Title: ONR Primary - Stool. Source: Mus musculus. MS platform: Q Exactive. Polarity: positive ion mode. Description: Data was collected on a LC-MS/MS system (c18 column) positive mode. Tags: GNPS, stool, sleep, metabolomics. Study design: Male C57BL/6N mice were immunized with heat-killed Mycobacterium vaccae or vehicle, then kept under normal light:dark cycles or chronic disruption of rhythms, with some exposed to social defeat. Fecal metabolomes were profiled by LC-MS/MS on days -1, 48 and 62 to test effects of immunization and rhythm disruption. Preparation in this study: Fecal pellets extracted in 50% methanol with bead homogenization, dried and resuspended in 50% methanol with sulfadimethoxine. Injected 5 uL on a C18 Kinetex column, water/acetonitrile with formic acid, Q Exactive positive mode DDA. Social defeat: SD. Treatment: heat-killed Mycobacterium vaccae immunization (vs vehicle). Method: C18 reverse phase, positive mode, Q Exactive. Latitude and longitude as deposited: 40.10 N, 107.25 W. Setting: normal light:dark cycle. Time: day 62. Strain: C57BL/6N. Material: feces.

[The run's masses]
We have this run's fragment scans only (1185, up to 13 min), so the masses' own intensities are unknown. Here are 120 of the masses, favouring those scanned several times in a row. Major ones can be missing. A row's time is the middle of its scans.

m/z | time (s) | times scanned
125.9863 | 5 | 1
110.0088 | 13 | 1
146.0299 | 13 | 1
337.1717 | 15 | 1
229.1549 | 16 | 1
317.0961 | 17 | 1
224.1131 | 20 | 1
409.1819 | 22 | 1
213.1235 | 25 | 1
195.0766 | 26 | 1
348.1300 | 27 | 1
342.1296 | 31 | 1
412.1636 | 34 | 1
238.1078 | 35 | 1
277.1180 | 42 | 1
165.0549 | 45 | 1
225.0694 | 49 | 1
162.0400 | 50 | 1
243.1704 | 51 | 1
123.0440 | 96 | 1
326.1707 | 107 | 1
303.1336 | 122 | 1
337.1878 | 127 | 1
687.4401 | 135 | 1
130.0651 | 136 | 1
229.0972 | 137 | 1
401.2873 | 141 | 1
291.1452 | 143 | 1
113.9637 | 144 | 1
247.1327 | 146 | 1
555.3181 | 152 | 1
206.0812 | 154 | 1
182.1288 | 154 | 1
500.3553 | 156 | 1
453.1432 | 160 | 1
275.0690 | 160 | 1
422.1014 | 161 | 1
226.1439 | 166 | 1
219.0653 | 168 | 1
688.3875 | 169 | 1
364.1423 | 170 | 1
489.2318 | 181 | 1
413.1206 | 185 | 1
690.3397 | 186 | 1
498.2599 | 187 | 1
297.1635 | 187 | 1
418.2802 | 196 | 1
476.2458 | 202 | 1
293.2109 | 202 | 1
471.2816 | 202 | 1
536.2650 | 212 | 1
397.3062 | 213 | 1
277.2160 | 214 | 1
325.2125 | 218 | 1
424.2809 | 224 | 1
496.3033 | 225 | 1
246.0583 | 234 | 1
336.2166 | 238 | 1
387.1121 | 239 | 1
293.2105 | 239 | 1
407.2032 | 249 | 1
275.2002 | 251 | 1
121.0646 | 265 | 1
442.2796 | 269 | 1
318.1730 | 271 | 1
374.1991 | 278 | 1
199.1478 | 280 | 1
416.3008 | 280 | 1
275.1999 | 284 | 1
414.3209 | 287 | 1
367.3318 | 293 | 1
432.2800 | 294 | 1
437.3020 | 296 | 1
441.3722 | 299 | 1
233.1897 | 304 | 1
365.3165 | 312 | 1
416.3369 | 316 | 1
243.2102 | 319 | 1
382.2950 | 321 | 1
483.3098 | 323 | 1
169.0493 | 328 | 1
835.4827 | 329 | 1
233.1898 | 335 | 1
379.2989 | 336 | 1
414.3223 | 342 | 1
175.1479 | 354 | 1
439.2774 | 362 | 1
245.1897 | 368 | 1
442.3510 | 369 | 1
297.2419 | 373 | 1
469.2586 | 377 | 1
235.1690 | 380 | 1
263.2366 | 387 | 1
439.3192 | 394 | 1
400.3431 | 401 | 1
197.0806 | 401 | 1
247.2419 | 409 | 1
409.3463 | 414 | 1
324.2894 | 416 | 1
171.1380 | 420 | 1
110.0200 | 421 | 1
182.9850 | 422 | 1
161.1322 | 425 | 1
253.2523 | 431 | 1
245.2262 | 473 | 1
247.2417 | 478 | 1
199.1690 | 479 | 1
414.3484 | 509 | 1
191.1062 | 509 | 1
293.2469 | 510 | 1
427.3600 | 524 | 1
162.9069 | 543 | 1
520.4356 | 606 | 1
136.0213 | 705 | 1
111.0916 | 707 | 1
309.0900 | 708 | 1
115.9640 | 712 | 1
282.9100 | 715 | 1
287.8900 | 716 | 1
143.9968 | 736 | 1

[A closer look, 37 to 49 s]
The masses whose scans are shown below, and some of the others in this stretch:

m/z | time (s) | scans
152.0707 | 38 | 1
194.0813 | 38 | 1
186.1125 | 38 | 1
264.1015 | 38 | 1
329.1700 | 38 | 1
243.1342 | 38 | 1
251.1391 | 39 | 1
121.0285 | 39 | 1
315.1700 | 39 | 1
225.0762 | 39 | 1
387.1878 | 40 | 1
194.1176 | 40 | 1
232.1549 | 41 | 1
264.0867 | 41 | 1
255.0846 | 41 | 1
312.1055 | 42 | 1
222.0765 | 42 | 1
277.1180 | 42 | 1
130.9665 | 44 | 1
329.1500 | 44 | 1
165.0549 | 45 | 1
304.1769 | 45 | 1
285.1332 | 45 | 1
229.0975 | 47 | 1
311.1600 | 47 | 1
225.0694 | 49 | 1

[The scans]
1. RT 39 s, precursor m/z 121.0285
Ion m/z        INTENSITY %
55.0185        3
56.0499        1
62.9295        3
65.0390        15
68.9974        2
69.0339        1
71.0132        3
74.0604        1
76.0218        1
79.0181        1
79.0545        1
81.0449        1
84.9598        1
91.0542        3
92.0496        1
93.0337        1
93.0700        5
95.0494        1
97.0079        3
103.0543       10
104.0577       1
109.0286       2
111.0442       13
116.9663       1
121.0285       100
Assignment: Composition C7H5O2+; not identified further.

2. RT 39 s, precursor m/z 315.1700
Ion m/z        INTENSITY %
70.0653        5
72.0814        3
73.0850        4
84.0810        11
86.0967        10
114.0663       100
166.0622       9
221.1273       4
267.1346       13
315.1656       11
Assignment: Fragments with one fitting formula: 114.0663 C4H8N3O+, 86.0967 C5H12N+, 84.0810 C5H10N+. Formula: undetermined. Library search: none.

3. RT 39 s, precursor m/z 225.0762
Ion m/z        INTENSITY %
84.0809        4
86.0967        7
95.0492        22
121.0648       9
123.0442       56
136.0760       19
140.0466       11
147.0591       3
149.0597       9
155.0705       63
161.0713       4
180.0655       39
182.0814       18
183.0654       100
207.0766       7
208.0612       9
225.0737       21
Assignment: Likely formula C11H12O5 ([M+H]+, ion C11H13O5+). Estimated probability 0.99. Likely class: Phenol esters.
Annotated peaks: 225.0737 C11H13O5+ (precursor); 183.0654 C9H11O4+ (loss of C2H2O); 155.0705 C8H11O3+ (loss of C3H2O2); 149.0597 C9H9O2+ (loss of C2H4O3); 140.0466 C7H8O3+•; 123.0442 C7H7O2+ (loss of C4H6O3); 121.0648 C8H9O+ (loss of C3H4O4); 95.0492 C6H7O+ (loss of C5H6O4)
Candidates for C11H12O5 [M+H]+, with the chance of each: COc1cc(C=O)cc(OC)c1OC(C)=O 49%; not listed 51%

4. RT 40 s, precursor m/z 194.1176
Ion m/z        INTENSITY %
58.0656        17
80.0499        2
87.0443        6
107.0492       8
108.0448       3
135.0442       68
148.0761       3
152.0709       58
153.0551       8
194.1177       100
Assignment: Composition C11H16NO2+; not identified further. Estimated probability 1.00.
Annotated peaks: 194.1177 C11H16NO2+ (precursor); 152.0709 C8H10NO2+ (loss of C3H6); 135.0442 C8H7O2+ (loss of C3H9N); 108.0448 C6H6NO+ (loss of C5H10O); 107.0492 C7H7O+ (loss of C4H9NO); 87.0443 C4H7O2+ (loss of C7H9N); 58.0656 C3H8N+ (loss of C8H8O2)

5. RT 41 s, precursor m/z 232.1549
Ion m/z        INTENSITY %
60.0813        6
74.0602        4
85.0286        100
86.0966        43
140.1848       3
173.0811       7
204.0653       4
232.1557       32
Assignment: Fragments are those of a acylcarnitine. Mass fits CAR 4:0, C11H21NO4, as [M+H]+.
Annotated peaks: 232.1557 C11H22NO4+ (precursor); 173.0811 C8H13O4+ (loss of C3H9N); 86.0966 C5H12N+ (loss of C6H10O4); 85.0286 C4H5O2+ (loss of C7H17NO2); 60.0813 C3H10N+ (loss of C8H12O4)

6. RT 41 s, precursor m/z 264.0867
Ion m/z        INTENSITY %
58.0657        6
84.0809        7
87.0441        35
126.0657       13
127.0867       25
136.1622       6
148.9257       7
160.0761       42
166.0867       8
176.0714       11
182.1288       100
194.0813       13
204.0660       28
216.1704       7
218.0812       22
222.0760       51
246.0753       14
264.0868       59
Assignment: Best ion formula, uncertain: C13H14NO5+. Another ion of the same compound would help confirm this. Estimated probability 0.55.
Annotated peaks: 264.0868 C13H14NO5+ (precursor); 246.0753 C13H12NO4+ (loss of H2O); 222.0760 C11H12NO4+ (loss of C2H2O); 218.0812 C12H12NO3+ (loss of CH2O2); 204.0660 C11H10NO3+ (loss of C2H4O2); 194.0813 C10H12NO3+ (loss of C3H2O2); 176.0714 C10H10NO2+ (loss of C3H4O3); 166.0867 C9H12NO2+ (loss of C4H2O3); 160.0761 C10H10NO+ (loss of C3H4O4); 87.0441 C4H7O2+ (loss of C9H7NO3); 84.0809 C5H10N+ (loss of C8H4O5); 58.0657 C3H8N+

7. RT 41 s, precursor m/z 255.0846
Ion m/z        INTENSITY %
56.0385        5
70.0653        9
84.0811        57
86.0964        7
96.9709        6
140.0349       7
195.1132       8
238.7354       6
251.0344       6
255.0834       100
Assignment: Fragments with one fitting formula: 84.0811 C5H10N+, 70.0653 C4H8N+. Often a marker: 84.0811 (lysine or pipecolate immonium), 70.0653 (proline immonium); isomers are possible. Formula: undetermined. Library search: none.

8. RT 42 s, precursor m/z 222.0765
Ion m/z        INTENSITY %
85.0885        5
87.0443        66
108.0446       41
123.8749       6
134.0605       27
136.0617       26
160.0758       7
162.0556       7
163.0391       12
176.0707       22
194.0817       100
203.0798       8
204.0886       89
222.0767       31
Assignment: Composition C11H12NO4+; not identified further. Estimated probability 0.99.
Annotated peaks: 222.0767 C11H12NO4+ (precursor); 194.0817 C10H12NO3+ (loss of CO); 176.0707 C10H10NO2+ (loss of CH2O2); 163.0391 C9H7O3+ (loss of C2H5NO); 162.0556 C9H8NO2+ (loss of C2H4O2); 160.0758 C10H10NO+ (loss of CH2O3); 134.0605 C8H8NO+ (loss of C3H4O3); 108.0446 C6H6NO+ (loss of C5H6O3); 87.0443 C4H7O2+ (loss of C7H5NO2)

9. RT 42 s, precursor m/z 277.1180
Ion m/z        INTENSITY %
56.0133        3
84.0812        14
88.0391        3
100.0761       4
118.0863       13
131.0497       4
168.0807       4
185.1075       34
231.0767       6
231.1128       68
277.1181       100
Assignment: Likely formula C14H16N2O4 ([M+H]+, ion C14H17N2O4+). A better scan would help confirm this. Estimated probability 0.83.
Annotated peaks: 277.1181 C14H17N2O4+ (precursor); 231.1128 C13H15N2O2+ (loss of CH2O2); 231.0767 C12H11N2O3+ (loss of C2H6O); 185.1075 C12H13N2+ (loss of C2H4O4); 168.0807 C12H10N+ (loss of C2H7NO4); 131.0497 C9H7O+ (loss of C5H10N2O3); 118.0863 C5H12NO2+ (loss of C9H5NO2); 100.0761 C5H10NO+ (loss of C9H7NO3); 88.0391 C3H6NO2+ (loss of C11H11NO2); 84.0812 C5H10N+ (loss of C9H7NO4); 56.0133 C2H2NO+

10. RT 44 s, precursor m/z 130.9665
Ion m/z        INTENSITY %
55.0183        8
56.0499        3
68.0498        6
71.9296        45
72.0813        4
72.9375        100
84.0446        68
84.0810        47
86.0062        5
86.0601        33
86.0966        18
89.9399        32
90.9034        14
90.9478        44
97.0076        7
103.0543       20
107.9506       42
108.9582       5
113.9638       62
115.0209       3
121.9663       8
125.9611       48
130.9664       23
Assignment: Likely inorganic or metal-containing ion. Estimated probability 0.80.

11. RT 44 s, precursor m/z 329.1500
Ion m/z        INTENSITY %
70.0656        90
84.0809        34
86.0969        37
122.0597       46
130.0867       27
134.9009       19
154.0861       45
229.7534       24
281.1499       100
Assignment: Fragments with one fitting formula: 154.0861 C8H12NO2+, 130.0867 C6H12NO2+, 86.0969 C5H12N+, 84.0809 C5H10N+, 70.0656 C4H8N+. Often a marker: 86.0969 (leucine or isoleucine immonium), 84.0809 (lysine or pipecolate immonium), 70.0656 (proline immonium); isomers are possible. Tentative formulas, best first: C18H21N2O4+ 0.41. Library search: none.

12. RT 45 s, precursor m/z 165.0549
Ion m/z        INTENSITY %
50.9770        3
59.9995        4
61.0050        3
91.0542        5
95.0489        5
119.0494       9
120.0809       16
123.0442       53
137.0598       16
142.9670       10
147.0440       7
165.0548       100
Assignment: Precursor ion composition C9H9O3+; no structure assigned.
Annotated peaks: 165.0548 C9H9O3+ (precursor); 147.0440 C9H7O2+ (loss of H2O); 137.0598 C8H9O2+ (loss of CO); 123.0442 C7H7O2+ (loss of C2H2O); 119.0494 C8H7O+ (loss of CH2O2); 95.0489 C6H7O+ (loss of C3H2O2); 91.0542 C7H7+ (loss of C2H2O3)

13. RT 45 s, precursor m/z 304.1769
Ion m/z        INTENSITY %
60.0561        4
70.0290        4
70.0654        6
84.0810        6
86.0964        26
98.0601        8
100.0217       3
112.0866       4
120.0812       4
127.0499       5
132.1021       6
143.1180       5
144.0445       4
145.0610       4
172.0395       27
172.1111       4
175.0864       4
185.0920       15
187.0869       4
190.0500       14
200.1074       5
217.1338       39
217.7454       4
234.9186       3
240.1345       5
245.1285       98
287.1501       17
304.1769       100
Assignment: Likely N=C(N)NCCCC1NC(=O)C(Cc2ccccc2)NC1=O or a close isomer (C15H21N5O2, [M+H]+). Estimated probability 0.72. Likely class: Carboxylic acids and derivatives.
Annotated peaks: 304.1769 C15H22N5O2+ (precursor); 287.1501 C15H19N4O2+ (loss of NH3); 245.1285 C14H17N2O2+ (loss of CH5N3); 217.1338 C13H17N2O+ (loss of C2H5N3O); 200.1074 C13H14NO+ (loss of C2H8N4O); 187.0869 C11H11N2O+ (loss of C4H11N3O); 172.1111 C12H14N+ (loss of C3H8N4O2); 172.0395 C10H6NO2+ (loss of C5H16N4); 144.0445 C9H6NO+ (loss of C6H16N4O); 143.1180 C7H15N2O+ (loss of C8H7N3O); 132.1021 C6H14NO2+ (loss of C9H8N4); 127.0499 C5H7N2O2+ (loss of C10H15N3); 120.0812 C8H10N+ (loss of C7H12N4O2); 98.0601 C5H8NO+; 86.0964 C5H12N+; 84.0810 C5H10N+; 70.0654 C4H8N+

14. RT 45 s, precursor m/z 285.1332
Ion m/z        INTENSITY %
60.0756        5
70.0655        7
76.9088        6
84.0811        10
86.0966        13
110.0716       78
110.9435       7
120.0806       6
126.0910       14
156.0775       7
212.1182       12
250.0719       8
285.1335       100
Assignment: Fragments with one fitting formula: 120.0806 C8H10N+, 110.0716 C5H8N3+, 86.0966 C5H12N+, 84.0811 C5H10N+, 70.0655 C4H8N+. Often a marker: 110.0716 (histidine immonium), 86.0966 (leucine or isoleucine immonium); isomers are possible. Tentative formulas, best first: C15H17N4O2+ 0.16. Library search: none.

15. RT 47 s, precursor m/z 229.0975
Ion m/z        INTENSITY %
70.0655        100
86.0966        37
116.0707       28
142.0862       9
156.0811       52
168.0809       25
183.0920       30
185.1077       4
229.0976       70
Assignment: Composition C13H13N2O2+; not identified further. Estimated probability 0.99.
Annotated peaks: 229.0976 C13H13N2O2+ (precursor); 185.1077 C12H13N2+ (loss of CO2); 183.0920 C12H11N2+ (loss of CH2O2); 168.0809 C12H10N+ (loss of CH3NO2); 156.0811 C11H10N+ (loss of C2H3NO2); 70.0655 C4H8N+ (loss of C9H5NO2)
Candidates for C13H12N2O2 [M+H]+, with the chance of each: 1,2,3,4-tetrahydroazepino[4,5-b]indole-2-carboxylic acid, O=C(O)C1CC2=c3ccccc3=NC2=CCN1 24%; CC1=NC(C(=O)O)Cc2c1[nH]c1ccccc21 18%; 1,4,10,10a-tetrahydrophenazine-1-carboxylic acid, O=C(O)C1C=CCC2=Nc3ccccc3NC21 11%; 1,2,5,6-tetrahydroazepino[4,5-b]indole-5-carboxylic acid, O=C(O)C1C=NCCc2c1[nH]c1ccccc21 4%; not listed 43%

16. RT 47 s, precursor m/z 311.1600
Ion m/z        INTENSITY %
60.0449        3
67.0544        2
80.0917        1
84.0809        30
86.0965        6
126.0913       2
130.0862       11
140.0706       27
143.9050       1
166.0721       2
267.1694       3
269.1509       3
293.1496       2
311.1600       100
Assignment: Likely formula C15H22N2O5 ([M+H]+, ion C15H23N2O5+). Estimated probability 0.95. Likely class: Carboxylic acids and derivatives.
Annotated peaks: 311.1600 C15H23N2O5+ (precursor); 293.1496 C15H21N2O4+ (loss of H2O); 267.1694 C14H23N2O3+ (loss of CO2); 140.0706 C7H10NO2+ (loss of C8H13NO3); 130.0862 C6H12NO2+ (loss of C9H11NO3); 126.0913 C7H12NO+ (loss of C8H11NO4); 86.0965 C5H12N+; 84.0809 C5H10N+; 67.0544 C5H7+; 60.0449 C2H6NO+
Candidates for C15H22N2O5 [M+H]+, with the chance of each: COc1cn(CCCCC(NC(C)=O)C(=O)O)c(C)cc1=O (in silico) 7%; CCc1c(O)c(=O)ccn1CCCCC(NC(C)=O)C(=O)O (in silico) 3%; not listed 90%

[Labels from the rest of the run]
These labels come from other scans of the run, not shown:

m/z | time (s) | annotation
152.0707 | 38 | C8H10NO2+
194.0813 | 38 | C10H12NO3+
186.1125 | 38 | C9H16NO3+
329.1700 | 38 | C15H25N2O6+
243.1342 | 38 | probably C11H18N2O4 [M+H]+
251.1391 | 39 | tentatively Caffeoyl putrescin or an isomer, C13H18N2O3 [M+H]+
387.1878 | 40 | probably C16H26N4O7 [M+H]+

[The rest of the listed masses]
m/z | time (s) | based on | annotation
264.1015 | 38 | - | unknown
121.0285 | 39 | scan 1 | probably C7H5O2+
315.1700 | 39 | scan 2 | unknown
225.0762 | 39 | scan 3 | probably C11H12O5 [M+H]+
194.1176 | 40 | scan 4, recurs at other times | C11H16NO2+ (perhaps background, or a peak's tail)
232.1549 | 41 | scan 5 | CAR 4:0, C11H21NO4 [M+H]+
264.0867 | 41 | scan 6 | tentatively C13H14NO5+
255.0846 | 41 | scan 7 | unknown
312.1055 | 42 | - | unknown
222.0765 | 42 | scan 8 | C11H12NO4+
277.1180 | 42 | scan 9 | probably C14H16N2O4 [M+H]+
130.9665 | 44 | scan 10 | probably an inorganic or metal-containing ion
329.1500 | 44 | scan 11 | unknown
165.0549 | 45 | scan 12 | C9H9O3+
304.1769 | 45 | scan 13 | likely N=C(N)NCCCC1NC(=O)C(Cc2ccccc2)NC1=O or an isomer, C15H21N5O2 [M+H]+
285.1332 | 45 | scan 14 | unknown
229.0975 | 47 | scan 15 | C13H13N2O2+
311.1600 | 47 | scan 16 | probably C15H22N2O5 [M+H]+
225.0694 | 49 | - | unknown